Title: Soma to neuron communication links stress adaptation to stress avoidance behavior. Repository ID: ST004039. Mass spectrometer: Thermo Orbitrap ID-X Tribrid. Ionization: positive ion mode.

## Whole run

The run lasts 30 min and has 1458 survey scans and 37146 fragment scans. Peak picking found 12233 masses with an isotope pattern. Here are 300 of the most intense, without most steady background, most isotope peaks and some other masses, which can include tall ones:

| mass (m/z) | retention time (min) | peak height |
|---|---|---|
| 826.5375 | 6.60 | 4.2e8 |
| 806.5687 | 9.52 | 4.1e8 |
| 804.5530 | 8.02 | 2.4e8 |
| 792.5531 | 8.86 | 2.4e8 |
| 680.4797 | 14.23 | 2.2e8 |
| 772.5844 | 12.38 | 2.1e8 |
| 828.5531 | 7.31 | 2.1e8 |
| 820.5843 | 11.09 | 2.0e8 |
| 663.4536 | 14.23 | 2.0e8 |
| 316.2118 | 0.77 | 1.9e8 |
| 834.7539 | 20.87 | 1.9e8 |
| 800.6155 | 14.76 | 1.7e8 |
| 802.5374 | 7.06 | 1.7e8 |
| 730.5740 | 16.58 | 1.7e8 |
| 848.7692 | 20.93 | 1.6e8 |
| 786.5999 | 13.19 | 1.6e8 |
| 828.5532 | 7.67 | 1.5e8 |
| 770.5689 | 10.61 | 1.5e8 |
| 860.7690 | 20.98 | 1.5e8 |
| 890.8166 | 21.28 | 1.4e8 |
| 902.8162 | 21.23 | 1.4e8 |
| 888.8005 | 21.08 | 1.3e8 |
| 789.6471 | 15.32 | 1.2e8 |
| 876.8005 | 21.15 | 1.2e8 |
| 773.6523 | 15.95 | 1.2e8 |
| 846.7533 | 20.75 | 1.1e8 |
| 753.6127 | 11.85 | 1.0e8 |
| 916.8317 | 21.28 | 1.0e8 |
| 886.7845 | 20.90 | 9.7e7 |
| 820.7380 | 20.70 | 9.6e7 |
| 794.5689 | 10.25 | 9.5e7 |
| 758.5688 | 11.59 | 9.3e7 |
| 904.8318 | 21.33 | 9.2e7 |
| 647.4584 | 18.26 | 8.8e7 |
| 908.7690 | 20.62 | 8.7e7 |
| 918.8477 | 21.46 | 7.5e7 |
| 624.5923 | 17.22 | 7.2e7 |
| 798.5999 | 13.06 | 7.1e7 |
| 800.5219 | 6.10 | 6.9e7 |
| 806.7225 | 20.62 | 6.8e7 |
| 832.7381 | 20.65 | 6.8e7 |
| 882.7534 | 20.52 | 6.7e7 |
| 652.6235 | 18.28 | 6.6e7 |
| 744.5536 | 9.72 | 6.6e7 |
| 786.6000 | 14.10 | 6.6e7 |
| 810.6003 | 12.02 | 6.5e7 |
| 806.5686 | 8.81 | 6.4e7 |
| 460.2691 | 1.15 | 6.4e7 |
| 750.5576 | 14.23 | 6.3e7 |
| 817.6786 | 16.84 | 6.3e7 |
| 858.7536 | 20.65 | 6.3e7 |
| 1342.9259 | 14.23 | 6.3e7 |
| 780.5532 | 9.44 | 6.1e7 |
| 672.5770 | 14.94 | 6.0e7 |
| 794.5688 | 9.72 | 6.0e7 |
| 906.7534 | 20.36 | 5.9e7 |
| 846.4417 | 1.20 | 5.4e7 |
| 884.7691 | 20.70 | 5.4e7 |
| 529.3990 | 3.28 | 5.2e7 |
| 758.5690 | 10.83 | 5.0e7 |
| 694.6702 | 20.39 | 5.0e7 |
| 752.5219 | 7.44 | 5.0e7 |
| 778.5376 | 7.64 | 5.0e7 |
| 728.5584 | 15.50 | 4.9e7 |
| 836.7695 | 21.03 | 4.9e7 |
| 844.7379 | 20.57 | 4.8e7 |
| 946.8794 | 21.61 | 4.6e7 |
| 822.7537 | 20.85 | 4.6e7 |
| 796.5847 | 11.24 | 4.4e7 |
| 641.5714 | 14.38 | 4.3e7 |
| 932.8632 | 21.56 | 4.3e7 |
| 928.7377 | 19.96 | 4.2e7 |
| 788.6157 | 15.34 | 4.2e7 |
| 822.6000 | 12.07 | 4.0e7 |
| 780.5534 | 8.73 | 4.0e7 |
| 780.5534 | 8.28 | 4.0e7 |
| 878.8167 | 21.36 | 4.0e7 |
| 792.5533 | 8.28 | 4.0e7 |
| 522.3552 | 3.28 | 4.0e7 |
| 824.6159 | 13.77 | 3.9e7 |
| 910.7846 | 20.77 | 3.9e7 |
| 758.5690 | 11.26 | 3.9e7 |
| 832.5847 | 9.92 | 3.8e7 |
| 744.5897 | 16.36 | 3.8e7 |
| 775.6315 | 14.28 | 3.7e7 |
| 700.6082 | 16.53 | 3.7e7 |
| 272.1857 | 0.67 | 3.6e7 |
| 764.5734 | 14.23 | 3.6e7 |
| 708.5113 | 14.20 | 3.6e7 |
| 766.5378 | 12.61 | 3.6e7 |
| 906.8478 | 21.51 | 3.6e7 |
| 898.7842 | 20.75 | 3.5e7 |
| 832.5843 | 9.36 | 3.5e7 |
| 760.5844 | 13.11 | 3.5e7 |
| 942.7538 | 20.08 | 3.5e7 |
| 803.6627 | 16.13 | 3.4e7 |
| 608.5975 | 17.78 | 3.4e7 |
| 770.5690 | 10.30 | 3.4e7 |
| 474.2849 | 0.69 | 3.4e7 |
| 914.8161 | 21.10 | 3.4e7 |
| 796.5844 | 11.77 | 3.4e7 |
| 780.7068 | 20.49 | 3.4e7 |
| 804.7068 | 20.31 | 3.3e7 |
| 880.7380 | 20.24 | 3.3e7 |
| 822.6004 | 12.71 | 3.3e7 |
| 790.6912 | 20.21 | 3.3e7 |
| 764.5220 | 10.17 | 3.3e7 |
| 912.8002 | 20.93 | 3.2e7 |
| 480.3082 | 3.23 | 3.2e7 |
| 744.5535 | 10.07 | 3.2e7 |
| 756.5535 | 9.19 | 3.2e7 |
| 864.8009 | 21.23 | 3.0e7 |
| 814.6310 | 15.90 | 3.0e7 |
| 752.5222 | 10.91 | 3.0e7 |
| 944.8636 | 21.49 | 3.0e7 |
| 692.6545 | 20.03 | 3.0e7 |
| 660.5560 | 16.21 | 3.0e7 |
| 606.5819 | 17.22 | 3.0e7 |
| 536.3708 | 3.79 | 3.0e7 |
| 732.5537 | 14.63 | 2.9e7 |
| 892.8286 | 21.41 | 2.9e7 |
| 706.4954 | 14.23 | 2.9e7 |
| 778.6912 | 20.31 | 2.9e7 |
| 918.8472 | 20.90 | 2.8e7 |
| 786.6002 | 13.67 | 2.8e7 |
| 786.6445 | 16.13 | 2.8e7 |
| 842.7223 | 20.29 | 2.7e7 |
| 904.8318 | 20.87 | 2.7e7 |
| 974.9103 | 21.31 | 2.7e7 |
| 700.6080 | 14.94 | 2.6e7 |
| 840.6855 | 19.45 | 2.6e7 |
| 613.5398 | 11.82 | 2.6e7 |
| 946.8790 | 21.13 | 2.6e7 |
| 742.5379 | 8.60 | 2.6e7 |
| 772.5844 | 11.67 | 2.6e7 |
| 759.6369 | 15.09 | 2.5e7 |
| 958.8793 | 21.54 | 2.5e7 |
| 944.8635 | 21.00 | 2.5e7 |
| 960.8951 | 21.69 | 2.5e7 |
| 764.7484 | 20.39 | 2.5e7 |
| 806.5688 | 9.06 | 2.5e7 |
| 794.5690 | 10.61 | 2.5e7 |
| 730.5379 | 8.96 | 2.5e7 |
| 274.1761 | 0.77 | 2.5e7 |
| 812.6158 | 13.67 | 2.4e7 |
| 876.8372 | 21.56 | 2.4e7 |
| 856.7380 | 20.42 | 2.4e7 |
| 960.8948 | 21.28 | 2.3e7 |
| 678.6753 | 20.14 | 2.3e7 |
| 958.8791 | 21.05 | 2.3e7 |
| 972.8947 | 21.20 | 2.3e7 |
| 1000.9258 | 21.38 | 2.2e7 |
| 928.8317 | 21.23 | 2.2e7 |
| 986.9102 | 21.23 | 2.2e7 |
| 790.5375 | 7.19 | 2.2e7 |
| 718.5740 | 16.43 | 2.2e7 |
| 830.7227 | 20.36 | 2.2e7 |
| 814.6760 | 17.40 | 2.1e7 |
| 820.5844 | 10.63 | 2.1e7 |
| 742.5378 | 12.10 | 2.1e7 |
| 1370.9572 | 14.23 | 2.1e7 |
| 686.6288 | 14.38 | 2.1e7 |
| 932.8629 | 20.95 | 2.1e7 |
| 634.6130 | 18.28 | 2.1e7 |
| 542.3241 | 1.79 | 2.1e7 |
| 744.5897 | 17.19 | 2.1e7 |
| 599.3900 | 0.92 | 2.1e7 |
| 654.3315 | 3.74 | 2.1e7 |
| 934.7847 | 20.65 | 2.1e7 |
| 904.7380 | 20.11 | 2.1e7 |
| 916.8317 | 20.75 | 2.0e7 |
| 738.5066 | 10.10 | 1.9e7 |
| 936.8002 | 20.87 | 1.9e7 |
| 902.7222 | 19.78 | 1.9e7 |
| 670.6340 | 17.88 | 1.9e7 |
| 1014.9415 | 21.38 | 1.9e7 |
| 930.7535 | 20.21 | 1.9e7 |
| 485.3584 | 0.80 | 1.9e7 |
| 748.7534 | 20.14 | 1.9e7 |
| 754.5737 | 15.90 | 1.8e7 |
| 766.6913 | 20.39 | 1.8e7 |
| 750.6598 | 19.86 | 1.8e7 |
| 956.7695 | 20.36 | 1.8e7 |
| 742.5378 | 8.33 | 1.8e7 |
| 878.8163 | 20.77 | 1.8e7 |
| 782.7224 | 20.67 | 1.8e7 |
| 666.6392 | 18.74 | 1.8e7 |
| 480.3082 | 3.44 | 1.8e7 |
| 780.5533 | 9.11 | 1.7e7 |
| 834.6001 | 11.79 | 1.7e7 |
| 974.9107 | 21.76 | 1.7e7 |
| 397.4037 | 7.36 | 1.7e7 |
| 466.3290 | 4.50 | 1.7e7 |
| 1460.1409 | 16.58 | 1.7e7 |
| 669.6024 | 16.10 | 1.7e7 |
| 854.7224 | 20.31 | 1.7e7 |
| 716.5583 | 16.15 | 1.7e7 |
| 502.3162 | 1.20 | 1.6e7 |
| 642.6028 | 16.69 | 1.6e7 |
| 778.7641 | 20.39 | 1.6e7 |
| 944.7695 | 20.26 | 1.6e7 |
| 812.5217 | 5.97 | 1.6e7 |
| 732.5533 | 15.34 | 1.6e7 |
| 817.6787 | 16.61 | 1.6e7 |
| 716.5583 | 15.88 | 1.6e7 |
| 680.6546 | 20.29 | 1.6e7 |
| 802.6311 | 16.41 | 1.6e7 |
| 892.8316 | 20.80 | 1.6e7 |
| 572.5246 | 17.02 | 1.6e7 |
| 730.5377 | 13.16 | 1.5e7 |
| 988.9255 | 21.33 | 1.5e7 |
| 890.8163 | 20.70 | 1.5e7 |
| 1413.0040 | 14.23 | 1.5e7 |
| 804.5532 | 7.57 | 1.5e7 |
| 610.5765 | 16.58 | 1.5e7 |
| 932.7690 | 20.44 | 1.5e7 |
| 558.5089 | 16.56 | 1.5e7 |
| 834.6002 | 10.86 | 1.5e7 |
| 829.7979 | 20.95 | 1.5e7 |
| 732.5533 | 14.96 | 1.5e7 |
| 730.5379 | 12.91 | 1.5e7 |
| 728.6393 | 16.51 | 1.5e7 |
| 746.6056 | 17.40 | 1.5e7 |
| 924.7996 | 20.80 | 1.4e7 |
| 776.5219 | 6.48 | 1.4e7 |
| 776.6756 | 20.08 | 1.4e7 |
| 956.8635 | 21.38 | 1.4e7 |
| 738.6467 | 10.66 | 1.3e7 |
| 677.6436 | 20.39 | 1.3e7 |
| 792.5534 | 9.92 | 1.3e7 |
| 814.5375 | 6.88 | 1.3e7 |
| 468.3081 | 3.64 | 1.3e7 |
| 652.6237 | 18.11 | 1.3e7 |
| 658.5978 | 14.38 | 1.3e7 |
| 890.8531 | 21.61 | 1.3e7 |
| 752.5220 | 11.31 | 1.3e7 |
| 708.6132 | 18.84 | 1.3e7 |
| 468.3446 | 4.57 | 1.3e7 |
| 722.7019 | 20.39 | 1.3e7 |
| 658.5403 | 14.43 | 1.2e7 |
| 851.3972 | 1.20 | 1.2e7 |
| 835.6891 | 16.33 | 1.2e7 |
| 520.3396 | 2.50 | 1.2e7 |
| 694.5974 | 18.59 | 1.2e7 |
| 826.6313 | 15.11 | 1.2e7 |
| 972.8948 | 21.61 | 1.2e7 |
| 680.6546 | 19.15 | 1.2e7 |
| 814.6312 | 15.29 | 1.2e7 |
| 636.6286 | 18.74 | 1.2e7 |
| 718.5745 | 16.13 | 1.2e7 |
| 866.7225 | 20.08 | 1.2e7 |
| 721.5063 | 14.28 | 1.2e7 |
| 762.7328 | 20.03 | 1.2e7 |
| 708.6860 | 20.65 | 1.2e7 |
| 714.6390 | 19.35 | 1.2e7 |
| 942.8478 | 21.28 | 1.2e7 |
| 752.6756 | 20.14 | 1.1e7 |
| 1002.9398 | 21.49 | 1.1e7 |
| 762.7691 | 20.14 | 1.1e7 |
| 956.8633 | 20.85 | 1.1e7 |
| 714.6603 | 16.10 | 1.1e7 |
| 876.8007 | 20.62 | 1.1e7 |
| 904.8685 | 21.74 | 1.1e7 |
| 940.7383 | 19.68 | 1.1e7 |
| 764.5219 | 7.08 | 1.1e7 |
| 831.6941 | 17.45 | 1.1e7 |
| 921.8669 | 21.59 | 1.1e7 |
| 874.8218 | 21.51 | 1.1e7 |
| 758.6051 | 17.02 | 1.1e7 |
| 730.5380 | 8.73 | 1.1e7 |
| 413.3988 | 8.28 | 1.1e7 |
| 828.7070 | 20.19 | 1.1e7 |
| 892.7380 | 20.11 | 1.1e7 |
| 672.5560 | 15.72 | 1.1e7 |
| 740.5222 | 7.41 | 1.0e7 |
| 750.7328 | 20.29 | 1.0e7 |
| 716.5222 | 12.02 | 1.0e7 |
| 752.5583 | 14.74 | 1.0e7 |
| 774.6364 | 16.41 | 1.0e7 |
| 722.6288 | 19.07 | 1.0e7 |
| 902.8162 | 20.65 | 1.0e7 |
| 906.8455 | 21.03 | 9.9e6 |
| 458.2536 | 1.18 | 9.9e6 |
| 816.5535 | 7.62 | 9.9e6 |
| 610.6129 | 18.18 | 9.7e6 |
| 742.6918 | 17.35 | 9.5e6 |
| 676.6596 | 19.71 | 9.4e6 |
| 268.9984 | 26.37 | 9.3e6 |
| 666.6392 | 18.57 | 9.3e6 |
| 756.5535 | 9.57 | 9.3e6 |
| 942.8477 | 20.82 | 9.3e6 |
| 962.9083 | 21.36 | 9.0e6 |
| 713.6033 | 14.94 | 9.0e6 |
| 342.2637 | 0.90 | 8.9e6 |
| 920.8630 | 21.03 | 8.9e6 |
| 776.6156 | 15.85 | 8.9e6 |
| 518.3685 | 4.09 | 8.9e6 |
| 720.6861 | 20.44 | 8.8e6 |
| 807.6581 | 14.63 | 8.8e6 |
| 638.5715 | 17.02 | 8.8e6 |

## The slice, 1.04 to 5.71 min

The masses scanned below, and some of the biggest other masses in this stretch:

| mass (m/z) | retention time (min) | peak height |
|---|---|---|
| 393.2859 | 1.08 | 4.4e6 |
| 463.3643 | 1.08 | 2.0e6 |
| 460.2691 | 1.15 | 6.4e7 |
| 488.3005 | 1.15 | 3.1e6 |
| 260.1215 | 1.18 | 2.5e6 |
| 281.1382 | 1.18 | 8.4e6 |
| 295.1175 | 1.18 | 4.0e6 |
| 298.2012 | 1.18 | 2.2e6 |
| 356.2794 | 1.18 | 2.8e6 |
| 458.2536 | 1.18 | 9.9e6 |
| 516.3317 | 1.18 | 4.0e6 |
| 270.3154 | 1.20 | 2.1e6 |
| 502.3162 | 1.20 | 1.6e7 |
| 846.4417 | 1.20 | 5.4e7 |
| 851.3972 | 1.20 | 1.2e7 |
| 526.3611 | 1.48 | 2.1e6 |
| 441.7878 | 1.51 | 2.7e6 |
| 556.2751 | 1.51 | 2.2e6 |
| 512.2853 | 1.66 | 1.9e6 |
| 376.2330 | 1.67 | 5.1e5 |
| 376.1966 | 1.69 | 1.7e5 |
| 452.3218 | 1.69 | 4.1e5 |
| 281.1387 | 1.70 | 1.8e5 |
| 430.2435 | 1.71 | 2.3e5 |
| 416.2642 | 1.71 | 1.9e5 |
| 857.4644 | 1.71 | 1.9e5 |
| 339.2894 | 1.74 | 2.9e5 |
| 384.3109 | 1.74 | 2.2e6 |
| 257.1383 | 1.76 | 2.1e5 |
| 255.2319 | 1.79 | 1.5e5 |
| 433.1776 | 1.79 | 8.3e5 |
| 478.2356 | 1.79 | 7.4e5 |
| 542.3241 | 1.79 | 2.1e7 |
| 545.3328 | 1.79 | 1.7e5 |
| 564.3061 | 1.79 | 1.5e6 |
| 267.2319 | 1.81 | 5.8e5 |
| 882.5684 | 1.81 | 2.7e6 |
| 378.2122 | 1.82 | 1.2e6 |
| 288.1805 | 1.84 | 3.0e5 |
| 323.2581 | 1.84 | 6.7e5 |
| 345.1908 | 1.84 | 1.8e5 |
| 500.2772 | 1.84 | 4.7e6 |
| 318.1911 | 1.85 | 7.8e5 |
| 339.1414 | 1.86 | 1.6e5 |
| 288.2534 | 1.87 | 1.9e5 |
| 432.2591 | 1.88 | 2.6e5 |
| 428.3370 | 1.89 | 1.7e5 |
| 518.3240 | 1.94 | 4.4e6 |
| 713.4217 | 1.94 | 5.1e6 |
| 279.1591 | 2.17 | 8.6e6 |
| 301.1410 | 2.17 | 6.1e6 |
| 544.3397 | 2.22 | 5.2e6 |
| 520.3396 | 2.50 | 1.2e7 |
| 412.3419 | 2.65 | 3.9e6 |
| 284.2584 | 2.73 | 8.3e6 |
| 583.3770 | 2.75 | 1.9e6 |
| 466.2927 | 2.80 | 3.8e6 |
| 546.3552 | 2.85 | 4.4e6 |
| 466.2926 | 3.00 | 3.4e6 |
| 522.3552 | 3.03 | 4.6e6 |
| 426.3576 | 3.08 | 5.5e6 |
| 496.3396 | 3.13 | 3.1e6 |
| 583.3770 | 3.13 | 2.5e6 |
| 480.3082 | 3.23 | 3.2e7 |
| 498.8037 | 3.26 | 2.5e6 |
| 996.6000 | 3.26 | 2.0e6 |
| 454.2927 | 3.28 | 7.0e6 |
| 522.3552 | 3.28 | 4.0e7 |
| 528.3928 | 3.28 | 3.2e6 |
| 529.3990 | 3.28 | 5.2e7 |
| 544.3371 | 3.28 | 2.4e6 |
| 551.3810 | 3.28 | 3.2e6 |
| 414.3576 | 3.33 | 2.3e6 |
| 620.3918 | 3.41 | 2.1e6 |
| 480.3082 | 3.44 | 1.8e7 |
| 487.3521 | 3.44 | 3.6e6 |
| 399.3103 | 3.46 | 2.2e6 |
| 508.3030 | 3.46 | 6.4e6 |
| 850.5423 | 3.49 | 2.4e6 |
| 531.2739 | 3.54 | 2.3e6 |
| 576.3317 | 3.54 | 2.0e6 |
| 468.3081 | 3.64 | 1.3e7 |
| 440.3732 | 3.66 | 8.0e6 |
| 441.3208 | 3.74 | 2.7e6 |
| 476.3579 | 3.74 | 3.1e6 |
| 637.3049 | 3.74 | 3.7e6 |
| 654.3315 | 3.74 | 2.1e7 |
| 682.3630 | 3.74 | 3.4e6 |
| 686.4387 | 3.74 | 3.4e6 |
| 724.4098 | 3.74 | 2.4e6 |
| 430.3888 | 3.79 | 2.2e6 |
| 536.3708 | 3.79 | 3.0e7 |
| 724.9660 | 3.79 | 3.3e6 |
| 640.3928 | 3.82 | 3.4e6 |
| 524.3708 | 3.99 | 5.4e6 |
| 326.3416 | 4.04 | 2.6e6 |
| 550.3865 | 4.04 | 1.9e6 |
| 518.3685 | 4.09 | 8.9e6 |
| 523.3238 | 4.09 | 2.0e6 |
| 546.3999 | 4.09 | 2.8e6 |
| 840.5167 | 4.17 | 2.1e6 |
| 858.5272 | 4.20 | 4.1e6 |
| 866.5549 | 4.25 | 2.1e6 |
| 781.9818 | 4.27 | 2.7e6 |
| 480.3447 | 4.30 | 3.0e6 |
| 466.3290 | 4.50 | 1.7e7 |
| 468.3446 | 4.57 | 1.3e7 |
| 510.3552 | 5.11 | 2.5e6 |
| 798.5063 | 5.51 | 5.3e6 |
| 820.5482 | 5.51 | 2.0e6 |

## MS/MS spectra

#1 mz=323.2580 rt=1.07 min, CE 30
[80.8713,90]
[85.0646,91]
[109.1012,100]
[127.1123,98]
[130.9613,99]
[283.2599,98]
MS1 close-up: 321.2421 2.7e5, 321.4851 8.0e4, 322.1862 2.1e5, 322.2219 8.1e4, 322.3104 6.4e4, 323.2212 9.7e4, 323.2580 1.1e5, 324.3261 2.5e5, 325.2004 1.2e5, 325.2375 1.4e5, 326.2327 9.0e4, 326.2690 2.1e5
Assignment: Tentative composition C20H35O3+. Confidence 0.65.
Possible structures for C20H34O3 [M+H]+ (probability): 0.10 CC(C)=CC(O)CC(C)=CCCC(C)=CC(O)CC(C)=CCO | 0.90 none of these
Peaks: 85.0646: C5H9O+ | 109.1012: C8H13+ | 127.1123: C8H15O+

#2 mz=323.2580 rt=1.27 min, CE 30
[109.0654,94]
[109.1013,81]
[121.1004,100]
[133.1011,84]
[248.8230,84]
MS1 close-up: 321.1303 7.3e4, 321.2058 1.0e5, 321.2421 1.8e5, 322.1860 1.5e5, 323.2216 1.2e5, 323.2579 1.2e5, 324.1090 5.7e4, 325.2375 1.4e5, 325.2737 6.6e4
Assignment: Composition C20H35O3+; not identified further. Confidence 0.99.
Peaks: 109.0654: C7H9O+ | 109.1013: C8H13+ | 121.1004: C9H13+ | 133.1011: C10H13+

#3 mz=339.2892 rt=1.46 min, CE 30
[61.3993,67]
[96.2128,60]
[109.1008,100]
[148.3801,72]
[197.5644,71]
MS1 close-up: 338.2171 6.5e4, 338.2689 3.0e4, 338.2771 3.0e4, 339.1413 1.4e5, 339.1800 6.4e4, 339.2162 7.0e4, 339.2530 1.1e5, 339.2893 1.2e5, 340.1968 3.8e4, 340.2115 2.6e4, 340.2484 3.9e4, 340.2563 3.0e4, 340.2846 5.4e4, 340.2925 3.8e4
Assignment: Composition C21H39O3+; not identified further. A better scan would help confirm this. Much of the strong signal is not assigned to this ion. The spectrum may be mixed.

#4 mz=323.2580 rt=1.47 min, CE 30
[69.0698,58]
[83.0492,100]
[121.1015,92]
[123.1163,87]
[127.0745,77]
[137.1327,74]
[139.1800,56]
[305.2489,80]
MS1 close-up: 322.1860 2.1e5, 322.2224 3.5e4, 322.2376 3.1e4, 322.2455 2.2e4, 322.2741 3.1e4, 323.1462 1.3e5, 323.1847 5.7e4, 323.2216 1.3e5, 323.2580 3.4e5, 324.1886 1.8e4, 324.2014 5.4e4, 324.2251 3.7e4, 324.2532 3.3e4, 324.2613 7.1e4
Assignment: Composition C20H35O3+; not identified further. Confidence 0.96.
Possible structures (probability): 0.13 CC1C(O)CC2C(C)(C)CCCC2(C)C12CCC1(CCOC1)O2 as [M+H]+ | 0.04 plakortide F free acid, CCC=CC(CC)CCCC1(CC)CC(CC)C(CC(=O)O)OO1 as [M+H-H2O]+ | 0.83 none of these
Peaks: 69.0698: C5H9+ | 83.0492: C5H7O+ | 121.1015: C9H13+ | 123.1163: C9H15+ | 127.0745: C7H11O2+ | 137.1327: C10H17+

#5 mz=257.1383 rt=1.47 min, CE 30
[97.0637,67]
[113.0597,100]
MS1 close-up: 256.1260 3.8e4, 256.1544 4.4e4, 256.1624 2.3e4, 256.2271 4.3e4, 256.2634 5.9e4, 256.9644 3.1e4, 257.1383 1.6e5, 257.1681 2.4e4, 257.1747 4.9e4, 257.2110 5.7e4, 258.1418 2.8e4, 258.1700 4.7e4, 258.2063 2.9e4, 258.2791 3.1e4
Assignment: Composition C13H21O5+; not identified further. This ion alone may not settle the call. Confidence 0.95.
Peaks: 97.0637: C6H9O+ | 113.0597: C6H9O2+

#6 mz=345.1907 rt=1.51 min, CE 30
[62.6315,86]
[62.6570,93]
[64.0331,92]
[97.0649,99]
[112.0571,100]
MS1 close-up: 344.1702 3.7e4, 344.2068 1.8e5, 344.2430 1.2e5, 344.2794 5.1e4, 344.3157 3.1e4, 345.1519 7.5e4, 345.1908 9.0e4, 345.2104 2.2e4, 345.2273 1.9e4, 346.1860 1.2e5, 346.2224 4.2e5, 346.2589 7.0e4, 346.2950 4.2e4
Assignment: Tentative composition C17H29O7+. This ion alone may not settle the call. Much of the strong signal is not assigned to this ion. The spectrum may be mixed.

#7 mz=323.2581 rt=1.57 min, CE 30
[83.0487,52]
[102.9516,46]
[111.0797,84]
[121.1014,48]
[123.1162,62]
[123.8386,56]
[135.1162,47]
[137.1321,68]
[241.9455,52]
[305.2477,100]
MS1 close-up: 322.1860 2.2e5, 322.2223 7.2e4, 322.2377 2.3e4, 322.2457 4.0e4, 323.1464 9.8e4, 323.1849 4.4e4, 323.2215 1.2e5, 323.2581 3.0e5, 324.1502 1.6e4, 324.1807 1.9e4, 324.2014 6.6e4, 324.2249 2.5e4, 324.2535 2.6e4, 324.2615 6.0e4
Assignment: Composition C20H35O3+; not identified further. Confidence 0.97.
Peaks: 83.0487: C5H7O+ | 111.0797: C7H11O+ | 121.1014: C9H13+ | 123.1162: C9H15+ | 135.1162: C10H15+ | 137.1321: C10H17+ | 305.2477: C20H33O2+ (loss of H2O)

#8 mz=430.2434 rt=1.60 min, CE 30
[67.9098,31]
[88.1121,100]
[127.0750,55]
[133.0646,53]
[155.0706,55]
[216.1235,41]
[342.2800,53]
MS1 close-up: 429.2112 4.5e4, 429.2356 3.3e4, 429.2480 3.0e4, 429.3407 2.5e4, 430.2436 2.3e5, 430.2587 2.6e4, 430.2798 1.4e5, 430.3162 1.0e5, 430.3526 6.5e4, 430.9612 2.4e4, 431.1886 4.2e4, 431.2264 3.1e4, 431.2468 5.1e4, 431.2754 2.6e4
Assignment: Tentative composition C21H36NO8+. Confidence 0.54. The spectrum may be mixed.
Peaks: 127.0750: C7H11O2+ | 133.0646: C9H9O+ | 155.0706: C8H11O3+ | 216.1235: C10H18NO4+

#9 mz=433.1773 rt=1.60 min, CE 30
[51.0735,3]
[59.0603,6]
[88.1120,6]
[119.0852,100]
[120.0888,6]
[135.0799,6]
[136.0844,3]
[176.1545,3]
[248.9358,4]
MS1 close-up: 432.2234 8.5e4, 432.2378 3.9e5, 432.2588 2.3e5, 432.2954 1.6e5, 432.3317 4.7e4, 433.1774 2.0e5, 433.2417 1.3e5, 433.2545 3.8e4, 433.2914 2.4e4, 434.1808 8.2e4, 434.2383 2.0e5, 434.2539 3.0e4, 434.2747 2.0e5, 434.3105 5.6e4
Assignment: Low-mass fragments fit 135.0799 C9H11O+, 119.0852 C9H11+, 88.1120 C5H14N+, 59.0603 C2H7N2+. The spectrum may be mixed.

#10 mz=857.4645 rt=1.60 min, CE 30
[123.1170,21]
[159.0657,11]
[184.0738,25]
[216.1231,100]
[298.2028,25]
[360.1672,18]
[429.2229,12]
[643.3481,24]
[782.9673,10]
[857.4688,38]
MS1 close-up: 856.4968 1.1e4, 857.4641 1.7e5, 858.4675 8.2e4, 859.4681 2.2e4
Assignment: Low-mass fragments fit 159.0657 C8H7N4+, 123.1170 C9H15+.

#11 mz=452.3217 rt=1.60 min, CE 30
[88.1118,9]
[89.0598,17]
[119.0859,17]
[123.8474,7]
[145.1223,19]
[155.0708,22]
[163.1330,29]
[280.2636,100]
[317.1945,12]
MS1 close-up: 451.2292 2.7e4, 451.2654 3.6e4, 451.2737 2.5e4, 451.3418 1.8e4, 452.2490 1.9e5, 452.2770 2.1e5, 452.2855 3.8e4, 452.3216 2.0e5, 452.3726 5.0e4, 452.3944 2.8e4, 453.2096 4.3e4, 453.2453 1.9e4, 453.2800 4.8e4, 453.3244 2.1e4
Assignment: Tentative composition C22H46NO8+. A better scan would help confirm this. Much of the strong signal is not assigned to this ion. The spectrum may be mixed.

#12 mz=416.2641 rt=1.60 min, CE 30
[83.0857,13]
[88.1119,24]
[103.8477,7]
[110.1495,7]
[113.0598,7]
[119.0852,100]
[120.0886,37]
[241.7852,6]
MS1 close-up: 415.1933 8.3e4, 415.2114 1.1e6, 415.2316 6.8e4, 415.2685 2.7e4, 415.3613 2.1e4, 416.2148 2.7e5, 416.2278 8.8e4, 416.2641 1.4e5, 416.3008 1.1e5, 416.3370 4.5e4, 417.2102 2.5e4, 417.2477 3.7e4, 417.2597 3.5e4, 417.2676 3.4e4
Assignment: Low-mass fragments fit 119.0852 C9H11+, 113.0598 C6H9O2+, 88.1119 C5H14N+, 83.0857 C6H11+. The spectrum may be mixed.

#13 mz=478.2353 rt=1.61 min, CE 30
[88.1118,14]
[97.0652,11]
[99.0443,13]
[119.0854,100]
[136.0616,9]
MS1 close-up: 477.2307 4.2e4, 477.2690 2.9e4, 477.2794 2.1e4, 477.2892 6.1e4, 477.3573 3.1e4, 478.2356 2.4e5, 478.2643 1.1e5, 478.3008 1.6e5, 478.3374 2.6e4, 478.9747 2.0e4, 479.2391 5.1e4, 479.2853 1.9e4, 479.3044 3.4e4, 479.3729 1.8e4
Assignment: Low-mass fragments fit 136.0616 C5H6N5+, 119.0854 C9H11+, 99.0443 C5H7O2+, 88.1118 C5H14N+. Ranked ion formulas (unconfirmed): C25H29FN7O2+, score 0.23. The spectrum may be mixed.

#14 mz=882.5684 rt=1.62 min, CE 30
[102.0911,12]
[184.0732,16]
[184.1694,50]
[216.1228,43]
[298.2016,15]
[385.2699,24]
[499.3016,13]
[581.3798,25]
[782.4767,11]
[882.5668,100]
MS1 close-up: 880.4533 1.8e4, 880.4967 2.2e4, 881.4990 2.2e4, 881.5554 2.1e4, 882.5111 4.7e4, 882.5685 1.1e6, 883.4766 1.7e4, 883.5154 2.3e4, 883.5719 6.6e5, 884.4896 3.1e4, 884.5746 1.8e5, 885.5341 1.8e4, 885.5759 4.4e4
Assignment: Low-mass fragments fit 102.0911 C5H12NO+.

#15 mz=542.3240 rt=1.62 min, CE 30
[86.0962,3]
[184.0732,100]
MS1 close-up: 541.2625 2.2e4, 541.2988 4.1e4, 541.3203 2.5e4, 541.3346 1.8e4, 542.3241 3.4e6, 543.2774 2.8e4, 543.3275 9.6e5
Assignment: Composition C28H49NO7P+; not identified further. Confidence 1.00.
Peaks: 184.0732: C5H15NO4P+

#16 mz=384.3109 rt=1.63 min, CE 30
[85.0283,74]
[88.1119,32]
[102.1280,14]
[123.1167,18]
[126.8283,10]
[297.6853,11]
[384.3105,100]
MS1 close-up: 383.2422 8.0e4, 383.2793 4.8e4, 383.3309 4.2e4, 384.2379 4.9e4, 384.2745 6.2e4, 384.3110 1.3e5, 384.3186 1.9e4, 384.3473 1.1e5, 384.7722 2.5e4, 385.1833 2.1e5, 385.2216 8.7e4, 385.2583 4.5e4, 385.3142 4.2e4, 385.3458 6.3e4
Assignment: A weak lead: CAR 15:1, C22H42NO4, [M]+. Confidence 0.61. The spectrum may be mixed.
Peaks: 85.0283: C4H5O2+ | 88.1119: C5H14N+ | 102.1280: C6H16N+ | 123.1167: C9H15+ | 384.3105: precursor

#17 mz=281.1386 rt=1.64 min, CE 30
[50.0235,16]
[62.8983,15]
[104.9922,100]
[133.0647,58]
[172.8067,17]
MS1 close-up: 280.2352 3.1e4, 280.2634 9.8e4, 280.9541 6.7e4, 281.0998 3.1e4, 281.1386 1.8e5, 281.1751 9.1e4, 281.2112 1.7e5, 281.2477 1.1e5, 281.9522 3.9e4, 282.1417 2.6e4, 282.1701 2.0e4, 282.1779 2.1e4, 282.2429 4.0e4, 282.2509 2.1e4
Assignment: Tentative composition C15H21O5+. A better scan would help confirm this. Much of the strong signal is not assigned to this ion. The spectrum may be mixed.

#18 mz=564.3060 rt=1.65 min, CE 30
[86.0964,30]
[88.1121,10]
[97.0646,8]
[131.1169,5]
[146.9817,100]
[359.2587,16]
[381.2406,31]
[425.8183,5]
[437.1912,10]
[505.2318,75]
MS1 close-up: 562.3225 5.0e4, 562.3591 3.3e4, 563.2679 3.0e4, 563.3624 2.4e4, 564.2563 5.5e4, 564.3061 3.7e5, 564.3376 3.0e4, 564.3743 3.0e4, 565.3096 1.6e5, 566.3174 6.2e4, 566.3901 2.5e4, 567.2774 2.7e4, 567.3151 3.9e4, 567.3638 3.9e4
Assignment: A weak lead: LPC 20:5, C28H48NO7P, [M+Na]+. Confidence 0.57.
Peaks: 86.0964: C5H12N+ | 88.1121: C5H14N+ | 97.0646: C6H9O+ | 146.9817: C2H5NaO4P+ | 381.2406: C25H33O3+ | 505.2318: C25H39NaO7P+ (loss of C3H9N)

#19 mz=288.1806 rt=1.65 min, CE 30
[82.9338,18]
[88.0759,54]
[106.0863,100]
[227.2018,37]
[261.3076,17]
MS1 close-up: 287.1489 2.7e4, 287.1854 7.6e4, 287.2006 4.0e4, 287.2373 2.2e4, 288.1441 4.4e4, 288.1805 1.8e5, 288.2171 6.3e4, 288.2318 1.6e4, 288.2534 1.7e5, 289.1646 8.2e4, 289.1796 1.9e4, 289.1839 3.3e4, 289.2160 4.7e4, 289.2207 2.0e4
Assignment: Composition C14H26NO5+; not identified further. A better scan would help confirm this. Confidence 0.94. The spectrum may be mixed.
Peaks: 88.0759: C4H10NO+ | 106.0863: C4H12NO2+

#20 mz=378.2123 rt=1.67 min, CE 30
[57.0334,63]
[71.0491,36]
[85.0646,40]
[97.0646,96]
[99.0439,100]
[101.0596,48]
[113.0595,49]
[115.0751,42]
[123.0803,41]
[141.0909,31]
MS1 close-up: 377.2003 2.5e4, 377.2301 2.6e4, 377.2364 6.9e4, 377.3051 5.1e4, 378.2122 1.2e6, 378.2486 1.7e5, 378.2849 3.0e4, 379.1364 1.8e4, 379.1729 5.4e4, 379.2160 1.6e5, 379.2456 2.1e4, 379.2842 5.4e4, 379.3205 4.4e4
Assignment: Composition C17H32NO8+; not identified further. Confidence 0.91.
Peaks: 57.0334: C3H5O+ | 71.0491: C4H7O+ | 85.0646: C5H9O+ | 97.0646: C6H9O+ | 99.0439: C5H7O2+ | 101.0596: C5H9O2+ | 113.0595: C6H9O2+ | 115.0751: C6H11O2+ | 123.0803: C8H11O+ | 141.0909: C8H13O2+

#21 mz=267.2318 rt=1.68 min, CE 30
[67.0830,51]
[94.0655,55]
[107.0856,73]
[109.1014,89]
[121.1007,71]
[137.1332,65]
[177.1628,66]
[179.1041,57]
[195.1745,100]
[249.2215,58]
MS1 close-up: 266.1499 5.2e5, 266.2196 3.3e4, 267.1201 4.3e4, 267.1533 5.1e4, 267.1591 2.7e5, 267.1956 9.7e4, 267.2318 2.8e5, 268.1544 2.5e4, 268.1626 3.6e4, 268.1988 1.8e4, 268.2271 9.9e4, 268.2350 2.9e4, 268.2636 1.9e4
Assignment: Composition C17H31O2+; not identified further. Confidence 1.00.
Possible structures for C17H30O2 [M+H]+ (probability): 0.46 Hydroprene, CCOC(=O)C=C(C)C=CCC(C)CCCC(C)C | 0.13 COC1CC(C2CC3CCC2(C)C3(C)C)CCC1O | 0.41 none of these
Peaks: 107.0856: C8H11+ | 109.1014: C8H13+ | 121.1007: C9H13+ | 137.1332: C10H17+ | 177.1628: C13H21+ (loss of C4H10O2) | 195.1745: C13H23O+ (loss of C4H8O) | 249.2215: C17H29O+ (loss of H2O)

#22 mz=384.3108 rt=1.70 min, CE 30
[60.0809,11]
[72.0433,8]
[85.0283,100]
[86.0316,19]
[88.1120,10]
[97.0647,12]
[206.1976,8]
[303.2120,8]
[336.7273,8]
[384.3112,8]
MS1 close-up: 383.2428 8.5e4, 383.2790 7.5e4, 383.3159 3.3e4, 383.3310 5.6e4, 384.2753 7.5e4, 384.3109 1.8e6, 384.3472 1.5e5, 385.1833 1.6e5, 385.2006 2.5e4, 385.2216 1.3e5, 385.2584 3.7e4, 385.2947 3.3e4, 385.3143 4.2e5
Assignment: Composition C22H42NO4+; not identified further. Confidence 0.98.
Peaks: 60.0809: C3H10N+ | 72.0433: C3H6NO+ | 85.0283: C4H5O2+ | 88.1120: C5H14N+ | 97.0647: C6H9O+ | 384.3112: precursor

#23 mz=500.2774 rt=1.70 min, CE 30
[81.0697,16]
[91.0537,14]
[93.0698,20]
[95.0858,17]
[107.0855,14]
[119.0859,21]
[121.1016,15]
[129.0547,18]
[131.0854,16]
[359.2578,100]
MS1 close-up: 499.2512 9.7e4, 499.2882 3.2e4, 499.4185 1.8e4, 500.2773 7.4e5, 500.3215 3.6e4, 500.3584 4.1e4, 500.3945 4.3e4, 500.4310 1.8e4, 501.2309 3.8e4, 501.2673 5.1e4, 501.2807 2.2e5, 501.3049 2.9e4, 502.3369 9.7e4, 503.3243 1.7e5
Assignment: lysophosphatidylethanolamine; LPE 20:5; C25H42NO7P; [M+H]+. Double-bond position and branching are not determined.
Peaks: 81.0697: C6H9+ | 91.0537: C7H7+ | 93.0698: C7H9+ | 95.0858: C7H11+ | 107.0855: C8H11+ | 119.0859: C9H11+ | 121.1016: C9H13+ | 129.0547: C6H9O3+ | 131.0854: C10H11+ | 359.2578: C23H35O3+

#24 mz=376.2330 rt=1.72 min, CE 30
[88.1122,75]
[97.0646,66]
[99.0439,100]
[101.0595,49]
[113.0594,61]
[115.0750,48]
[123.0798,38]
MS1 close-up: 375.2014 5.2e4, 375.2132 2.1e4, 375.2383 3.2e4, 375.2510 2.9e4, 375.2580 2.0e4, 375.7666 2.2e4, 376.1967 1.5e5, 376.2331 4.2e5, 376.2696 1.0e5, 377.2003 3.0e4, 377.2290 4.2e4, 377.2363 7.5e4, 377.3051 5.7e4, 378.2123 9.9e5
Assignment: Tentative composition C18H34NO7+. Confidence 0.67.
Peaks: 88.1122: C5H14N+ | 97.0646: C6H9O+ | 99.0439: C5H7O2+ | 101.0595: C5H9O2+ | 113.0594: C6H9O2+ | 115.0750: C6H11O2+ | 123.0798: C8H11O+

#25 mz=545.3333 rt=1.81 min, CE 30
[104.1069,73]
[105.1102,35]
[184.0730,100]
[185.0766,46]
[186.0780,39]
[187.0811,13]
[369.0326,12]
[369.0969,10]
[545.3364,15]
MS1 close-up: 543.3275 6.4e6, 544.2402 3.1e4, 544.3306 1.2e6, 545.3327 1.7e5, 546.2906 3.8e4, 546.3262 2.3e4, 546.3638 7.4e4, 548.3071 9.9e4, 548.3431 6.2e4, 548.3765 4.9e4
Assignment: Low-mass fragments fit 104.1069 C5H14NO+. Ranked ion formulas (unconfirmed): C29H45N4O6+, score 0.11.

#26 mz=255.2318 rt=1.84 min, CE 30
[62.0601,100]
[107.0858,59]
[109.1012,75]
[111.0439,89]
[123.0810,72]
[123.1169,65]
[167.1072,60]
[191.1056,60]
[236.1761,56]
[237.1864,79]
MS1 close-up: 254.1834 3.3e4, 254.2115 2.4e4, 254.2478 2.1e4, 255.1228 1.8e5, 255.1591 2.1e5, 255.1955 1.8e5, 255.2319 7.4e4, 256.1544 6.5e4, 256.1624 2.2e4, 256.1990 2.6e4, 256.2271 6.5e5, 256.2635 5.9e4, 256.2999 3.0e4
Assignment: Tentative composition C16H31O2+. The spectrum may be mixed.

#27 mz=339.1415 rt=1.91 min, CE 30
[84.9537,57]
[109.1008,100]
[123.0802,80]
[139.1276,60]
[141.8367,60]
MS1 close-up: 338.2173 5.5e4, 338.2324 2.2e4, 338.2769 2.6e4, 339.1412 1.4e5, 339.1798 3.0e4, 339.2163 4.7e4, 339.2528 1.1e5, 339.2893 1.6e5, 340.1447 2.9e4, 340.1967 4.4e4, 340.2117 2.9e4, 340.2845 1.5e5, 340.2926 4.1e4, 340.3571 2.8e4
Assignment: Tentative composition C15H24NaO7+. This ion alone may not settle the call. Confidence 0.87. The spectrum may be mixed.
Peaks: 109.1008: C8H13+ | 123.0802: C8H11O+

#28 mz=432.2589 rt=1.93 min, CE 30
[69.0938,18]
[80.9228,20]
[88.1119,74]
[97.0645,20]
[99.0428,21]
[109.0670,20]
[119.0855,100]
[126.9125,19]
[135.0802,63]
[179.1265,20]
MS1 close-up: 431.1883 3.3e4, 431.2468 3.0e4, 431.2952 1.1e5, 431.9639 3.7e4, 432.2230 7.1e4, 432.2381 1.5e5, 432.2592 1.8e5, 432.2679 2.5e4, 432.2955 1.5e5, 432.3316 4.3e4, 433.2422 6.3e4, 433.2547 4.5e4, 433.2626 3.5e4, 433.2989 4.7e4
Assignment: Low-mass fragments fit 135.0802 C9H11O+, 119.0855 C9H11+, 97.0645 C6H9O+, 88.1119 C5H14N+. The spectrum may be mixed.

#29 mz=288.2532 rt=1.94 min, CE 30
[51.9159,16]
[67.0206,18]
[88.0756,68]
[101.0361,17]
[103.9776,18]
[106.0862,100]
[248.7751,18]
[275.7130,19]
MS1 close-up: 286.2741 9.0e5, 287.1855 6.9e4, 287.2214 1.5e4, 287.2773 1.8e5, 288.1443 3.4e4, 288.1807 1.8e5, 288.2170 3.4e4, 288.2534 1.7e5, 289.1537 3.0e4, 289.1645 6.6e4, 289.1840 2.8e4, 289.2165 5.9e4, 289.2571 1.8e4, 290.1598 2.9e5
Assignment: [M+H]+ of C16H33NO3; a weak lead is Lauryl diethanolamide, CCCCCCCCCCCC(=O)N(CCO)CCO or something close to it. Confidence 0.56. The spectrum may be mixed.
Peaks: 88.0756: C4H10NO+ | 106.0862: C4H12NO2+

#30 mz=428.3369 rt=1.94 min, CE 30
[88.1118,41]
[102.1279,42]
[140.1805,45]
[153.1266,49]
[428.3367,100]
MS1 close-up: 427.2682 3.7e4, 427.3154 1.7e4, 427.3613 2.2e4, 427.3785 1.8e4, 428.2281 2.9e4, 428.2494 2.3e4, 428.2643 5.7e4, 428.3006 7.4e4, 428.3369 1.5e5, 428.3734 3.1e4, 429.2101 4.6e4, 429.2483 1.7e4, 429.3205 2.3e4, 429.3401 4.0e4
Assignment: Tentative composition C24H46NO5+. This ion alone may not settle the call. Confidence 0.56. The spectrum may be mixed.
Peaks: 88.1118: C5H14N+ | 102.1279: C6H16N+ | 153.1266: C10H17O+ | 428.3367: precursor

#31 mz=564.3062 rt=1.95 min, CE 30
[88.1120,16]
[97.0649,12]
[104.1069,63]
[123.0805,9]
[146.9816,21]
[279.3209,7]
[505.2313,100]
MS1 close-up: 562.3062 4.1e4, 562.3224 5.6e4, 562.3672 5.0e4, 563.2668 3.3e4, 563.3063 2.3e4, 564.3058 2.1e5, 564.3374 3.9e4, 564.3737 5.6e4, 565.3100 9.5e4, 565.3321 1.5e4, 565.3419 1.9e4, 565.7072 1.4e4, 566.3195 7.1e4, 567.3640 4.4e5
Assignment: A weak lead: LPC 20:5, C28H48NO7P, [M+Na]+. Confidence 0.64.
Peaks: 88.1120: C5H14N+ | 97.0649: C6H9O+ | 104.1069: C5H14NO+ | 123.0805: C8H11O+ | 146.9816: C2H5NaO4P+ | 505.2313: C25H39NaO7P+ (loss of C3H9N)

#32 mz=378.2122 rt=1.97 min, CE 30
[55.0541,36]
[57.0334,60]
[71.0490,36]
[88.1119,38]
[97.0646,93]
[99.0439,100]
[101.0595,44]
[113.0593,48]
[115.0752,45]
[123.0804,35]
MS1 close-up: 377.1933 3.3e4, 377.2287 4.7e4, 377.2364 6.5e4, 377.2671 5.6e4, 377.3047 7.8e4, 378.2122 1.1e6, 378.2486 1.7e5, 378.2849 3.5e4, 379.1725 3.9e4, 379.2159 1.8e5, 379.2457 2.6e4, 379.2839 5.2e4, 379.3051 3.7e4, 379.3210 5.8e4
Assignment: Composition C17H32NO8+; not identified further. Confidence 0.91.
Peaks: 55.0541: C4H7+ | 57.0334: C3H5O+ | 71.0490: C4H7O+ | 97.0646: C6H9O+ | 99.0439: C5H7O2+ | 101.0595: C5H9O2+ | 113.0593: C6H9O2+ | 115.0752: C6H11O2+ | 123.0804: C8H11O+

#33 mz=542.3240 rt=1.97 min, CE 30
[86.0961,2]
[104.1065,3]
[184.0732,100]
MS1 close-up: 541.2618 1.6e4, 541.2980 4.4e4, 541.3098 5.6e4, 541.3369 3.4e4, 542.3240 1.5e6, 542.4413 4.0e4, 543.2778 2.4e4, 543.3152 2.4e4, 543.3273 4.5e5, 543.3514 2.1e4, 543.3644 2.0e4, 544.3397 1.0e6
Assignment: This mass peaks at the same time as that of scan 18, and the two masses fit one molecule, C28H48NO7P, as [M+Na]+ there and [M+H]+ here. LPC 20:5, C28H48NO7P, [M+H]+; lysophosphatidylcholine by its class-specific fragments. Double-bond position and branching are not determined.
Peaks: 184.0732: C5H15NO4P+

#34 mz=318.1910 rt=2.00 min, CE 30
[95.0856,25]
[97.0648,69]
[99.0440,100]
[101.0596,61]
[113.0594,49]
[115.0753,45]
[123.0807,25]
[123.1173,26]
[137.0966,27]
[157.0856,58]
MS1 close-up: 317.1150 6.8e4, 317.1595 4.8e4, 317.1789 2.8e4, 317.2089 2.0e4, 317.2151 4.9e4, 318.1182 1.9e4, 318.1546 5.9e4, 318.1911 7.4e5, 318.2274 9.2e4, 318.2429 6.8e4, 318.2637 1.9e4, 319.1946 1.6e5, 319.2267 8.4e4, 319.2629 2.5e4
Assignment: Composition C15H28NO6+; not identified further. Confidence 0.98.
Peaks: 95.0856: C7H11+ | 97.0648: C6H9O+ | 99.0440: C5H7O2+ | 101.0596: C5H9O2+ | 113.0594: C6H9O2+ | 115.0753: C6H11O2+ | 123.0807: C8H11O+ | 123.1173: C9H15+ | 137.0966: C9H13O+ | 157.0856: C8H13O3+

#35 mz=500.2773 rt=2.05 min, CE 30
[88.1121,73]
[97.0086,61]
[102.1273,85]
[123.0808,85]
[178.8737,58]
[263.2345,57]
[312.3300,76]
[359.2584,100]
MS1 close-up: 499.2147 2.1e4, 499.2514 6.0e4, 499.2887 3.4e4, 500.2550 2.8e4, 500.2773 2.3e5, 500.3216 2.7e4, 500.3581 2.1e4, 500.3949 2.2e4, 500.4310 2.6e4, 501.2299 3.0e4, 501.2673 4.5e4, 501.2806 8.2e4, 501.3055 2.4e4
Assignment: LPE 20:5, C25H42NO7P, [M+H]+; lysophosphatidylethanolamine by its class-specific fragments. The chain is known only by its carbons and double bonds.
Peaks: 88.1121: C5H14N+ | 102.1273: C6H16N+ | 123.0808: C8H11O+

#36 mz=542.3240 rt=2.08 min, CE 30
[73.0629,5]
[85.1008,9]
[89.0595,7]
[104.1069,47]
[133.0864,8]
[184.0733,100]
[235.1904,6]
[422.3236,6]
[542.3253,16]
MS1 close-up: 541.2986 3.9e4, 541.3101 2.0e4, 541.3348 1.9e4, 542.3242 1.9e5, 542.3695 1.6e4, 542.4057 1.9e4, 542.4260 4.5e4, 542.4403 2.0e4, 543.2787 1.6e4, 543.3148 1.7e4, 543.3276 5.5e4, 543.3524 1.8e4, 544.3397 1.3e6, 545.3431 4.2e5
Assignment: This mass peaks at the same time as that of scan 18, and together they fit one molecule, C28H48NO7P, as [M+Na]+ there and [M+H]+ here. Fragments are those of a lysophosphatidylcholine. Mass fits LPC 20:5, C28H48NO7P, as [M+H]+. Double-bond position and branching are not determined.
Peaks: 85.1008: C6H13+ | 104.1069: C5H14NO+ | 184.0733: C5H15NO4P+ | 235.1904: C12H27O4+ | 542.3253: precursor

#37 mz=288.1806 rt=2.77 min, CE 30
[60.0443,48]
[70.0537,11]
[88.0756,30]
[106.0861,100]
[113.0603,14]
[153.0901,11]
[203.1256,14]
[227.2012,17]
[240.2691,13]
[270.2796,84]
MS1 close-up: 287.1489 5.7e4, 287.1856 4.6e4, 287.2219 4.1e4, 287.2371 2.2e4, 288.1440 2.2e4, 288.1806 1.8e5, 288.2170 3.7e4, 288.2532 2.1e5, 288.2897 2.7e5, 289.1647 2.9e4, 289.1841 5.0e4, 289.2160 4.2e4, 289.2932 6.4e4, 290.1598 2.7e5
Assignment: Tentative composition C14H26NO5+. Confidence 0.76. The spectrum may be mixed.
Peaks: 60.0443: C2H6NO+ | 88.0756: C4H10NO+ | 106.0861: C4H12NO2+ | 113.0603: C6H9O2+ | 153.0901: C9H13O2+

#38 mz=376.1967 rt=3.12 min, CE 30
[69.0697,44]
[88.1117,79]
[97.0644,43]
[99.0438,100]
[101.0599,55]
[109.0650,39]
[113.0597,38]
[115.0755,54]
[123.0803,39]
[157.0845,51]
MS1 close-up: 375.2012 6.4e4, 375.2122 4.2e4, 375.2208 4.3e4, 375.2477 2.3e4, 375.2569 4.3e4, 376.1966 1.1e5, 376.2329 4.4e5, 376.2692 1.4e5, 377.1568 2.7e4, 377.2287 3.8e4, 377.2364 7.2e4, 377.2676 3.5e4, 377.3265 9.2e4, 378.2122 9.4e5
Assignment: Tentative composition C17H30NO8+. Confidence 0.85. The spectrum may be mixed.
Peaks: 69.0697: C5H9+ | 97.0644: C6H9O+ | 99.0438: C5H7O2+ | 101.0599: C5H9O2+ | 109.0650: C7H9O+ | 113.0597: C6H9O2+ | 115.0755: C6H11O2+ | 123.0803: C8H11O+

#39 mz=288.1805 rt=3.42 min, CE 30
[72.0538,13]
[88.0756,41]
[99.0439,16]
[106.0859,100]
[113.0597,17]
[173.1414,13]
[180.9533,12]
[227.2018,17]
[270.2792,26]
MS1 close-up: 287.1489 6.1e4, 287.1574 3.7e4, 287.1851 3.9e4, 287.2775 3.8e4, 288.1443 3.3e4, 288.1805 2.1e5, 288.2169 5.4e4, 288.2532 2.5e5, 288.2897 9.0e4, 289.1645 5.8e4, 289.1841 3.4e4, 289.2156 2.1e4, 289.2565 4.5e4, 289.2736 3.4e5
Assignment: Composition C14H26NO5+; not identified further. A better scan would help confirm this. Confidence 0.96. The spectrum may be mixed.
Peaks: 88.0756: C4H10NO+ | 99.0439: C5H7O2+ | 106.0859: C4H12NO2+ | 113.0597: C6H9O2+

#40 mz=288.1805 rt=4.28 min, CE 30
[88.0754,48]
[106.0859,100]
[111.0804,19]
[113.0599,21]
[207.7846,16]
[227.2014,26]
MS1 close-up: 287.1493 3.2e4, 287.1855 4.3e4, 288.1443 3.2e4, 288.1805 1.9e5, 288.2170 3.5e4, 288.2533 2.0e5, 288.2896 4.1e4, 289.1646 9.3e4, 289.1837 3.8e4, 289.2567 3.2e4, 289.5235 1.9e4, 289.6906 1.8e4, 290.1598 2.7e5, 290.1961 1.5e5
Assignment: Composition C14H26NO5+; not identified further. A better scan would help confirm this. Confidence 0.96. The spectrum may be mixed.
Peaks: 88.0754: C4H10NO+ | 106.0859: C4H12NO2+ | 111.0804: C7H11O+ | 113.0599: C6H9O2+

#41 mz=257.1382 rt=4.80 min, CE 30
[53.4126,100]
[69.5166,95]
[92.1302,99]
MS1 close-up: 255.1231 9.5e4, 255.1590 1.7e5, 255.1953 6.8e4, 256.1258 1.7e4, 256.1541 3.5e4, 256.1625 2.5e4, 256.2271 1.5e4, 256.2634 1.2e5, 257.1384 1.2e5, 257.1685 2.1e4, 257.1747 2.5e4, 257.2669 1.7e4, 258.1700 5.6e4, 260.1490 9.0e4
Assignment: Tentative composition C13H21O5+. This ion alone may not settle the call.

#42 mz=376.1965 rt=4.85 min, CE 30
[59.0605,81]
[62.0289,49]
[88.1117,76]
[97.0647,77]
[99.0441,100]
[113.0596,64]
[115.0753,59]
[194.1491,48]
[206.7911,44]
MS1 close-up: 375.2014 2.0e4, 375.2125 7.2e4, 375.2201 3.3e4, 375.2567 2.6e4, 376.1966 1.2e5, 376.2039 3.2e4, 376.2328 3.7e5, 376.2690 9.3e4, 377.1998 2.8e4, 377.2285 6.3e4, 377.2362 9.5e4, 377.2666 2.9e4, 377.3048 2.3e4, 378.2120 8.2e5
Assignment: Tentative composition C17H30NO8+. A better scan would help confirm this. Confidence 0.84. The spectrum may be mixed.
Peaks: 97.0647: C6H9O+ | 99.0441: C5H7O2+ | 113.0596: C6H9O2+ | 115.0753: C6H11O2+

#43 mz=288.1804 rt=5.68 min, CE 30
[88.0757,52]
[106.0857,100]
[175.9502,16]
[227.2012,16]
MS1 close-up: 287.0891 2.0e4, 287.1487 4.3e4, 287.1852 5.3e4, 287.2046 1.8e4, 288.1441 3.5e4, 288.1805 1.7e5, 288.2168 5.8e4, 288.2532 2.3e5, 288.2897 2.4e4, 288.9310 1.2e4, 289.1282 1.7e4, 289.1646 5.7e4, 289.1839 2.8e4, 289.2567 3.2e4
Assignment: Composition C14H26NO5+; not identified further. A better scan would help confirm this. Confidence 0.96. The spectrum may be mixed.
Peaks: 88.0757: C4H10NO+ | 106.0857: C4H12NO2+

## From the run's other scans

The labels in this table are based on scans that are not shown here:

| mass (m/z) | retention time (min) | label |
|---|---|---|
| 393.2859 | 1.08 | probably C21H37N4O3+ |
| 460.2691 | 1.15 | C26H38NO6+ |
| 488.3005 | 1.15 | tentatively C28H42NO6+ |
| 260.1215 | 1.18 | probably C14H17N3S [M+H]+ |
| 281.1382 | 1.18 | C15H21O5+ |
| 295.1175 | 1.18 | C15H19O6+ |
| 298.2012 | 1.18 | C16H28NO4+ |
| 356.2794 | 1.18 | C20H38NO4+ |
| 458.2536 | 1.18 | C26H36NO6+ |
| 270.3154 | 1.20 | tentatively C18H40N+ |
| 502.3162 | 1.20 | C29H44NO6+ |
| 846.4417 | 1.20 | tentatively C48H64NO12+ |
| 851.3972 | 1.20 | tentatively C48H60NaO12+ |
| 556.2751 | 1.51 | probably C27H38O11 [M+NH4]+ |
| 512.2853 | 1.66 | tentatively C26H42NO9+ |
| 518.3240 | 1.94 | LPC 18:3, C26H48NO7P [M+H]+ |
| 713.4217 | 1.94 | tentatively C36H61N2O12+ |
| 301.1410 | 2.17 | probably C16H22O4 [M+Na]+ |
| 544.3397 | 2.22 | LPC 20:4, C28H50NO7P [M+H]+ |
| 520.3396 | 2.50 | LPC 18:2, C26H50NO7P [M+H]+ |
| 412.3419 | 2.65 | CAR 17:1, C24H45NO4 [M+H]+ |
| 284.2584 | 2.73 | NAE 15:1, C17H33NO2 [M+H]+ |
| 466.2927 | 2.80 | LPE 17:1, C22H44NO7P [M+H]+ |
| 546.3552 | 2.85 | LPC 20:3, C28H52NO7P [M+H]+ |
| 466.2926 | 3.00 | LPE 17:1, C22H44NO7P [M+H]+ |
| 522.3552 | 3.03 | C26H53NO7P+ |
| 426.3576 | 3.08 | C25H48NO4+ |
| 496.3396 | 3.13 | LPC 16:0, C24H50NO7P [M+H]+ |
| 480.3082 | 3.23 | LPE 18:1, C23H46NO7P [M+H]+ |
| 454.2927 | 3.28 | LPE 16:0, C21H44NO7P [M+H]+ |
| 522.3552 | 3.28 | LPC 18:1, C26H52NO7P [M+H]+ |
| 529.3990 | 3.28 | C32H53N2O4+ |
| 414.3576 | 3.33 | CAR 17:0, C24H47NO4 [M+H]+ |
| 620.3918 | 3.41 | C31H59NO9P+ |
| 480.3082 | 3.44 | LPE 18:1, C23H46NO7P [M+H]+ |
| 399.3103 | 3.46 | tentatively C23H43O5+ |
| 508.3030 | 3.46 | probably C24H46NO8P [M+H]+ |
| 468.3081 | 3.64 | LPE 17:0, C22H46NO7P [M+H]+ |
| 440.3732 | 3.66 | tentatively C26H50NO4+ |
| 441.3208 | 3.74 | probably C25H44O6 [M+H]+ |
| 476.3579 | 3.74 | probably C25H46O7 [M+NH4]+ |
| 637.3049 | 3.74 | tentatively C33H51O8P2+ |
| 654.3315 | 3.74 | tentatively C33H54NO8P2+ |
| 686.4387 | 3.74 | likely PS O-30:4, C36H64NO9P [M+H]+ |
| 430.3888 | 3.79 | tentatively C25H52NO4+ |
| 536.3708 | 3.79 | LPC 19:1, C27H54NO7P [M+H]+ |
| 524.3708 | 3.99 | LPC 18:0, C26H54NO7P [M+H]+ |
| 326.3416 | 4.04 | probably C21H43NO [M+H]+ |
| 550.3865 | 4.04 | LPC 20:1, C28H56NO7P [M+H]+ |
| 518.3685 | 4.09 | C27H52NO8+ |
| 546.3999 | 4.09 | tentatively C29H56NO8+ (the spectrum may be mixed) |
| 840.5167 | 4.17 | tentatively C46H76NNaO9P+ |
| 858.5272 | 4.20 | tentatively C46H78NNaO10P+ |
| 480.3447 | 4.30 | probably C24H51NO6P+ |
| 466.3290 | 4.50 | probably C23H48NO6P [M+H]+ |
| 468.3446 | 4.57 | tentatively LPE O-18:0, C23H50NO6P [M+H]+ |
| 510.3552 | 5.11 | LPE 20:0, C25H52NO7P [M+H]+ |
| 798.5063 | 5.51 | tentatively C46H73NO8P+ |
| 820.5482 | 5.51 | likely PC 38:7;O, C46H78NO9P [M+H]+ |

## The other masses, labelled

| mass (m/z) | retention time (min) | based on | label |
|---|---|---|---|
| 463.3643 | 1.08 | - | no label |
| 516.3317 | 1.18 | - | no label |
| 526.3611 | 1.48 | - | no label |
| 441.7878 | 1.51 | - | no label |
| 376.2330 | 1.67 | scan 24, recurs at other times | tentatively C18H34NO7+ (perhaps background, or a peak's tail) |
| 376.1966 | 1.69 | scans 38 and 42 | tentatively C17H30NO8+ (the spectrum may be mixed) |
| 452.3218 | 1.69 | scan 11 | tentatively C22H46NO8+ (the spectrum may be mixed) |
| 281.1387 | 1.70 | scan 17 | tentatively C15H21O5+ (the spectrum may be mixed) |
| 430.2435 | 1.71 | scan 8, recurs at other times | tentatively C21H36NO8+ (the spectrum may be mixed) (perhaps background, or a peak's tail) |
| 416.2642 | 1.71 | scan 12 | no label |
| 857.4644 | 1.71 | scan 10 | no label |
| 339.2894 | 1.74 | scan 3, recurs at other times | probably C21H39O3+ (the spectrum may be mixed) (perhaps background, or a peak's tail) |
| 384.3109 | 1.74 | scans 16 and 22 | tentatively CAR 15:1, C22H42NO4 [M]+ (the spectrum may be mixed) |
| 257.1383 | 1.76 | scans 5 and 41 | probably C13H21O5+ |
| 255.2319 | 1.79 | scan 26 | tentatively C16H31O2+ (the spectrum may be mixed) |
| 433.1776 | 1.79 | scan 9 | no label |
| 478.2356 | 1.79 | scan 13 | no label |
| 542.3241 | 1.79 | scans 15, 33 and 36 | LPC 20:5, C28H48NO7P [M+H]+ |
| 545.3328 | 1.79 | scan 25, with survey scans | probably an isotope peak of 542.3241 |
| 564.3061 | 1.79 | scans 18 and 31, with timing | probably [M+Na]+ of the molecule that gives 542.3241 (LPC 20:5) |
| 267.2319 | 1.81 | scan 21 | C17H31O2+ |
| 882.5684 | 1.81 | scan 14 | no label |
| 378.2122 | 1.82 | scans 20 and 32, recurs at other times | C17H32NO8+ (perhaps background, or a peak's tail) |
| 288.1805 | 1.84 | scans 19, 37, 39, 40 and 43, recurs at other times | probably C14H26NO5+ (the spectrum may be mixed) (perhaps background, or a peak's tail) |
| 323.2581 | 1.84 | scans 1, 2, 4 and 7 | tentatively C20H35O3+ |
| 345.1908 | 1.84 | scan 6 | tentatively C17H29O7+ (the spectrum may be mixed) |
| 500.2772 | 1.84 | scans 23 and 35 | LPE 20:5, C25H42NO7P [M+H]+ |
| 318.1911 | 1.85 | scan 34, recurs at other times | C15H28NO6+ (perhaps background, or a peak's tail) |
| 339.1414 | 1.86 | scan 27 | tentatively C15H24NaO7+ (the spectrum may be mixed) |
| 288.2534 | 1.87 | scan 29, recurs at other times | tentatively Lauryl diethanolamide or an isomer, C16H33NO3 [M+H]+ (the spectrum may be mixed), usually a lab contaminant (perhaps background, or a peak's tail) |
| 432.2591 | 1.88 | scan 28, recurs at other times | no label (perhaps background, or a peak's tail) |
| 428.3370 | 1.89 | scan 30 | tentatively C24H46NO5+ (the spectrum may be mixed) |
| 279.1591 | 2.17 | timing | probably [M+H]+ of the molecule that gives 301.1410 (C16H22O4) |
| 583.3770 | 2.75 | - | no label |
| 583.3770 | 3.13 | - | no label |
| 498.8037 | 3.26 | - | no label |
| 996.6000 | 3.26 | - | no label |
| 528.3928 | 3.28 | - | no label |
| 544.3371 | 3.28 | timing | probably [M+Na]+ of the molecule that gives 522.3552 (LPC 18:1) |
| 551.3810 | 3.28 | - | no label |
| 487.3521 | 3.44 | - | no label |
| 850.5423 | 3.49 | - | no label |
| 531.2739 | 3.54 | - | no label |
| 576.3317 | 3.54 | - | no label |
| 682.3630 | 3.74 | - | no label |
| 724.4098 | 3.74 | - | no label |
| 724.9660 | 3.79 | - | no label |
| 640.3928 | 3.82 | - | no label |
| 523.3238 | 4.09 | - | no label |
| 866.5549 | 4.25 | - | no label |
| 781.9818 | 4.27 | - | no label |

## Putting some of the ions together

- At 1.79 min, 2 masses probably come from one molecule, LPC 20:5 (C28H48NO7P): 542.3241 [M+H]+ and 564.3061 [M+Na]+.
- At 2.17 min, 2 masses probably come from one molecule, C16H22O4: 301.1410 [M+Na]+ and 279.1591 [M+H]+.
- At 3.28 min, 2 masses probably come from one molecule, LPC 18:1 (C26H52NO7P): 522.3552 [M+H]+ and 544.3371 [M+Na]+.